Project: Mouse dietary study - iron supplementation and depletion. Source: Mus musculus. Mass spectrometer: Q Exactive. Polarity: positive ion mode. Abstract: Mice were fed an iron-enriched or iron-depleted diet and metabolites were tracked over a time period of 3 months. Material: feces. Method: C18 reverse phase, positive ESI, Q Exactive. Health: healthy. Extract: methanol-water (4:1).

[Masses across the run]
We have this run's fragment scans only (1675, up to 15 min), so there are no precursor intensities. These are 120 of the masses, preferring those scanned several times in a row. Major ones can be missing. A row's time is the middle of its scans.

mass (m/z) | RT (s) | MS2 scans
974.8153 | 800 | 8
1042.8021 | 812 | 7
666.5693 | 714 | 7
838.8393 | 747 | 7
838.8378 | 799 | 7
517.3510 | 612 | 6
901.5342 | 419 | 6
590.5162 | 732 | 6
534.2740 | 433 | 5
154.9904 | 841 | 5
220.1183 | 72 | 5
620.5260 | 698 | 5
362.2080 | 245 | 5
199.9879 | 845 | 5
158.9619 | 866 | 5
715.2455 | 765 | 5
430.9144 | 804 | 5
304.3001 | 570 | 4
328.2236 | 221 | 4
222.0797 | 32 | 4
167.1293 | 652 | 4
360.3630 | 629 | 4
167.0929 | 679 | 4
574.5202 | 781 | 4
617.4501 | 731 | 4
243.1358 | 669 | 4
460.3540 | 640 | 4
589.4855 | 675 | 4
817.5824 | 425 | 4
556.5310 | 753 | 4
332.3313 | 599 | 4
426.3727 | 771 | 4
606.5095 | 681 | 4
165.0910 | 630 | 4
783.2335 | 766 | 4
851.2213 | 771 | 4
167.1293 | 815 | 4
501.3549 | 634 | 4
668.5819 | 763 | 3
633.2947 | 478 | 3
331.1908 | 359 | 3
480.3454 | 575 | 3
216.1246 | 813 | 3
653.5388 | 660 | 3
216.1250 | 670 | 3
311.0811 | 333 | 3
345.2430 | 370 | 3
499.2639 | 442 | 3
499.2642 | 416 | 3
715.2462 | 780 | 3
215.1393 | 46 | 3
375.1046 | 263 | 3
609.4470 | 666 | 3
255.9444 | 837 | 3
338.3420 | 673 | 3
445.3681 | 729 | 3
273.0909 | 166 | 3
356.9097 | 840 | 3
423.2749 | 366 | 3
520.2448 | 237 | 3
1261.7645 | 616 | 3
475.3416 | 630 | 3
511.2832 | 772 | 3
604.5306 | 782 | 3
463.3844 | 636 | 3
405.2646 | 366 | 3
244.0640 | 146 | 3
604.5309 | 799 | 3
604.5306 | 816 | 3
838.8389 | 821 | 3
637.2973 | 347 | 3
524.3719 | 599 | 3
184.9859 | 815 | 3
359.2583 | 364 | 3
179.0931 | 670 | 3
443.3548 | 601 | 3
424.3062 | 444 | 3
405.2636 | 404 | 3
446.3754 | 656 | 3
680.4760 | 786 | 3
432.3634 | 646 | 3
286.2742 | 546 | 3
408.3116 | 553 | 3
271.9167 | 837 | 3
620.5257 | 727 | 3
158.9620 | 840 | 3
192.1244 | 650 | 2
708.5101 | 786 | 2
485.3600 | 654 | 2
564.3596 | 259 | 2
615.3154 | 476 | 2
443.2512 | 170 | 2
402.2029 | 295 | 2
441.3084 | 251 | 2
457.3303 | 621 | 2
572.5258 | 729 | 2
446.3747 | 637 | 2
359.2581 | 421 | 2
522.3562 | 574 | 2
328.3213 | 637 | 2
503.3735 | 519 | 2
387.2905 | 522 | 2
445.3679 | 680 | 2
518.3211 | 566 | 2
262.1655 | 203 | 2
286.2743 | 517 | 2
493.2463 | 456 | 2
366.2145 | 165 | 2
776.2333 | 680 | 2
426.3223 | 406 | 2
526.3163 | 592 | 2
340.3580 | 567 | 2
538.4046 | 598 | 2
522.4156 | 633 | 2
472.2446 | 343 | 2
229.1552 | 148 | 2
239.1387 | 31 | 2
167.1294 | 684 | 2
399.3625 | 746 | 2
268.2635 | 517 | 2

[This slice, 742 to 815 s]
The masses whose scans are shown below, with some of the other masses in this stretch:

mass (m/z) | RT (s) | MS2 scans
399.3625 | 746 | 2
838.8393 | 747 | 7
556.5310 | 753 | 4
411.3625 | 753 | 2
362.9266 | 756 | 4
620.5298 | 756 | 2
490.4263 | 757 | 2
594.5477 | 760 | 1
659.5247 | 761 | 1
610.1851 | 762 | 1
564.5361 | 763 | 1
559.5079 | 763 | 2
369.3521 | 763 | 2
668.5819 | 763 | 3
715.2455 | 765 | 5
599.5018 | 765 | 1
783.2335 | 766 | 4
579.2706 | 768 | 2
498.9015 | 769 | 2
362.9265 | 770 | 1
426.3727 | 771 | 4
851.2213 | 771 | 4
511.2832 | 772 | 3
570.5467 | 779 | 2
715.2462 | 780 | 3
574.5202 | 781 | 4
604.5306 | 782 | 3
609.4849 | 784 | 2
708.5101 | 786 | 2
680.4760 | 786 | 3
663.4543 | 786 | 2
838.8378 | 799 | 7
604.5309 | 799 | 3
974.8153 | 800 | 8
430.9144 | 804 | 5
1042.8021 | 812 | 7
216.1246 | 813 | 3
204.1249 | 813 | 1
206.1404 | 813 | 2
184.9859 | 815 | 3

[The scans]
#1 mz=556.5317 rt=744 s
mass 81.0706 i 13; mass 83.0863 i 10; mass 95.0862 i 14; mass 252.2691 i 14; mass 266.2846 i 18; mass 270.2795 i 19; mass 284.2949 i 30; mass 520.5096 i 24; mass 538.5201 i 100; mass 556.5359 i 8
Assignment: Likely the lipid Cer 34:0;O3 (C34H69NO4, [M+H]+). Confidence 0.90.
Assigned peaks: 81.0706: C6H9+; 83.0863: C6H11+; 95.0862: C7H11+; 252.2691: C17H34N+; 266.2846: C18H36N+; 270.2795: C17H36NO+; 284.2949: C18H38NO+; 520.5096: C34H66NO2+; 538.5201: C34H68NO3+; 556.5359: C34H70NO4+ precursor

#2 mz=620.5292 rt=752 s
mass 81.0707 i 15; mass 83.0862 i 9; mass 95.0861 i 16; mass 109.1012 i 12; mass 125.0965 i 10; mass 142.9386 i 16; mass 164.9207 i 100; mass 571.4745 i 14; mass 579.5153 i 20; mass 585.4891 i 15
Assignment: Fragments with one fitting formula: 125.0965 C8H13O+, 109.1012 C8H13+, 95.0861 C7H11+, 83.0862 C6H11+, 81.0707 C6H9+.

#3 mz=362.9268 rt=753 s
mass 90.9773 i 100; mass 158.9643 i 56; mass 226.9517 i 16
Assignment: Reads as salt cluster ion. Confidence 0.94.

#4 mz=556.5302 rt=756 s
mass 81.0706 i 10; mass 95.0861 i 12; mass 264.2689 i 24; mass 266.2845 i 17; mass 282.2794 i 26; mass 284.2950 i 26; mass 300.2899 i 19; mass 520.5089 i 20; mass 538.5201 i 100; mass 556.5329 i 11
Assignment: Likely the lipid Cer 34:0;O3 (C34H69NO4, [M+H]+). Confidence 0.89.
Assigned peaks: 81.0706: C6H9+; 95.0861: C7H11+; 264.2689: C18H34N+; 266.2845: C18H36N+; 282.2794: C18H36NO+; 284.2950: C18H38NO+; 300.2899: C18H38NO2+; 520.5089: C34H66NO2+; 538.5201: C34H68NO3+; 556.5329: C34H70NO4+ precursor

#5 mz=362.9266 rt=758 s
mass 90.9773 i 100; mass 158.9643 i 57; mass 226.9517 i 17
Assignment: Reads as salt cluster ion. Confidence 0.94.

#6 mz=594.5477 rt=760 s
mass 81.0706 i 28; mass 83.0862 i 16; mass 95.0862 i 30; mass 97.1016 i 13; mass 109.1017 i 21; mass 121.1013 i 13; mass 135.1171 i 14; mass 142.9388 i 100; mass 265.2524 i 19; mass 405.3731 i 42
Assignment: Fragments with one fitting formula: 135.1171 C10H15+, 121.1013 C9H13+, 109.1017 C8H13+, 97.1016 C7H13+, 95.0862 C7H11+, 83.0862 C6H11+, 81.0706 C6H9+.

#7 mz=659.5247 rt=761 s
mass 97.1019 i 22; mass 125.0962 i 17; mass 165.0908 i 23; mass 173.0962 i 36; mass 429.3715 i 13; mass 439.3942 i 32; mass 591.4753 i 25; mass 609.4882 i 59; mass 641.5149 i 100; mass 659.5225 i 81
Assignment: Ion formula probably C41H71O6+. Confidence 0.56.
Assigned peaks: 97.1019: C7H13+; 125.0962: C8H13O+; 165.0908: C10H13O2+; 173.0962: C12H13O+; 429.3715: C29H49O2+; 439.3942: C31H51O+; 609.4882: C40H65O4+; 641.5149: C41H69O5+; 659.5225: C41H71O6+ precursor

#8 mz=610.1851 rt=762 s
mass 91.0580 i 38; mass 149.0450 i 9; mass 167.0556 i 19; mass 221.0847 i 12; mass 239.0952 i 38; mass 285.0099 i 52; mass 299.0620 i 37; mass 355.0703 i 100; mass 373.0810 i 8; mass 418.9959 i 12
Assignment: Reads as siloxane background ion. Confidence 0.95.

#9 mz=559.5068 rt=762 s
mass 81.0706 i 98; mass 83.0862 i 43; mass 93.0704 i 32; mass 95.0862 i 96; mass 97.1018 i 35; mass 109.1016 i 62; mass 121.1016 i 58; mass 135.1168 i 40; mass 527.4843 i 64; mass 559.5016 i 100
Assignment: Fragments with one fitting formula: 135.1168 C10H15+, 121.1016 C9H13+, 109.1016 C8H13+, 97.1018 C7H13+, 95.0862 C7H11+, 93.0704 C7H9+, 83.0862 C6H11+, 81.0706 C6H9+. Tentative formulas, best first: C37H67O3+, score 0.46.

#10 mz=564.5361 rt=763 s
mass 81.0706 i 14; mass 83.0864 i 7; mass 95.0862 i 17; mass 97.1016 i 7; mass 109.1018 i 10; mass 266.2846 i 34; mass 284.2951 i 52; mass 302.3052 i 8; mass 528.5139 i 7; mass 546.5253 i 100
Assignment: Tentatively the lipid Cer 36:2;O2 (C36H69NO3, [M+H]+). Confidence 0.63.
Assigned peaks: 81.0706: C6H9+; 83.0864: C6H11+; 95.0862: C7H11+; 97.1016: C7H13+; 109.1018: C8H13+; 266.2846: C18H36N+; 284.2951: C18H38NO+; 302.3052: C18H40NO2+; 528.5139: C36H66NO+; 546.5253: C36H68NO2+

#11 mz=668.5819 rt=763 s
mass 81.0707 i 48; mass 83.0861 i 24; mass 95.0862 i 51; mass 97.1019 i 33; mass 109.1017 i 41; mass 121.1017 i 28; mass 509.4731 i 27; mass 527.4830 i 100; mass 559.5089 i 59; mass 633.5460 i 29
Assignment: Ion C40H78NO6+, likely [M+NH4]+ of C40H74O6; structure open. Confidence 0.96.
Assigned peaks: 81.0707: C6H9+; 83.0861: C6H11+; 95.0862: C7H11+; 97.1019: C7H13+; 109.1017: C8H13+; 121.1017: C9H13+; 559.5089: C37H67O3+; 633.5460: C40H73O5+

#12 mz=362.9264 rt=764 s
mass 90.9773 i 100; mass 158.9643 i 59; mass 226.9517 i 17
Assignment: Reads as salt cluster ion. Confidence 0.94.

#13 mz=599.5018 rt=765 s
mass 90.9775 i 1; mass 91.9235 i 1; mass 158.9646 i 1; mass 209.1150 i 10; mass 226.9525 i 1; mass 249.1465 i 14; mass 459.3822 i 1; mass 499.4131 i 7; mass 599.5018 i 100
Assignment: Tentative formulas, best first: C37H68NaO4+, score 0.10.

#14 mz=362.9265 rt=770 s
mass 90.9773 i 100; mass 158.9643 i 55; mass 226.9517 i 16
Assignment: Reads as salt cluster ion. Confidence 0.94.

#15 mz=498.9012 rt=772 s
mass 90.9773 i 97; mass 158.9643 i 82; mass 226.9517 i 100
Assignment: Reads as salt cluster ion. Confidence 0.96.

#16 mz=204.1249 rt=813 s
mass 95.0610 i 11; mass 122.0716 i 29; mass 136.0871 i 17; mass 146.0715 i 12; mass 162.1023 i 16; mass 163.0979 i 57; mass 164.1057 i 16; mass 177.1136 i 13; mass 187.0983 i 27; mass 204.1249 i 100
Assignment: Ion formula C10H14N5+; adduct and structure open. Confidence 1.00.
Assigned peaks: 95.0610: C5H7N2+; 122.0716: C6H8N3+; 136.0871: C7H10N3+; 146.0715: C8H8N3+; 162.1023: C9H12N3+; 163.0979: C8H11N4+; 164.1057: C8H12N4+•; 187.0983: C10H11N4+; 204.1249: C10H14N5+ precursor

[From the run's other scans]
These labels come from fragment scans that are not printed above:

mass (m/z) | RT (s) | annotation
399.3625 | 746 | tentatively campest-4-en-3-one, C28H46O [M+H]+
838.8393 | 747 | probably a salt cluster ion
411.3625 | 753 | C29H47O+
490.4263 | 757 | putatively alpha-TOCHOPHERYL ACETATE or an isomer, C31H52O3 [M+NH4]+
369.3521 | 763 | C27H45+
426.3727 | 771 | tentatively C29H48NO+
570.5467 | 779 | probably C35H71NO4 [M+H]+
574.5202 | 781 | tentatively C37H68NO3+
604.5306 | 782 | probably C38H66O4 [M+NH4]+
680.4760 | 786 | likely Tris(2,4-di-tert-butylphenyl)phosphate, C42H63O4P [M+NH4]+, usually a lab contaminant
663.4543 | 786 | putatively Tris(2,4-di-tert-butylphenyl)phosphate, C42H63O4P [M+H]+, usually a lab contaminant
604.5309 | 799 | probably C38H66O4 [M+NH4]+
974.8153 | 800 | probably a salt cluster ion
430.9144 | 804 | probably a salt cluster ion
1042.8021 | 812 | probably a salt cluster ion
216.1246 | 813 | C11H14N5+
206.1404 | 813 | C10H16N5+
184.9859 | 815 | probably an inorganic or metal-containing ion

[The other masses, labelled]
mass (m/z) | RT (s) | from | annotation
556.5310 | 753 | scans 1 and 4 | likely Cer 34:0;O3, C34H69NO4 [M+H]+
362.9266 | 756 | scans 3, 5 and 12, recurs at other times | probably a salt cluster ion (perhaps background, or a peak's tail)
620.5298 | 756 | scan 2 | unassigned
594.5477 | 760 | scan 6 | unassigned
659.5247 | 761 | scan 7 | tentatively C41H71O6+
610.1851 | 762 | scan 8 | probably a siloxane background ion
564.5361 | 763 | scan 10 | tentatively Cer 36:2;O2, C36H69NO3 [M+H]+
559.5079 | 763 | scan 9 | unassigned
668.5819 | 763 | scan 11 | probably C40H74O6 [M+NH4]+
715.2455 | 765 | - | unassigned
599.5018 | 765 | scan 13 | unassigned
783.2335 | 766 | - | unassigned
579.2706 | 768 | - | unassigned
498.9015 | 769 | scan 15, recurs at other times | probably a salt cluster ion (perhaps background, or a peak's tail)
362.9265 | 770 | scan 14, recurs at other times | probably a salt cluster ion (perhaps background, or a peak's tail)
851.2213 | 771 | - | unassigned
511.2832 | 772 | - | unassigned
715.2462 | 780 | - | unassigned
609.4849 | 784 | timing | probably [M+Na]+ of the molecule that gives 604.5306 (C38H66O4)
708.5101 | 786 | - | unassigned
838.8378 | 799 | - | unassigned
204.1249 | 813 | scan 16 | C10H14N5+

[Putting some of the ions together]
- At 782 s, 2 masses probably come from one molecule, C38H66O4: 604.5306 [M+NH4]+ and 609.4849 [M+Na]+.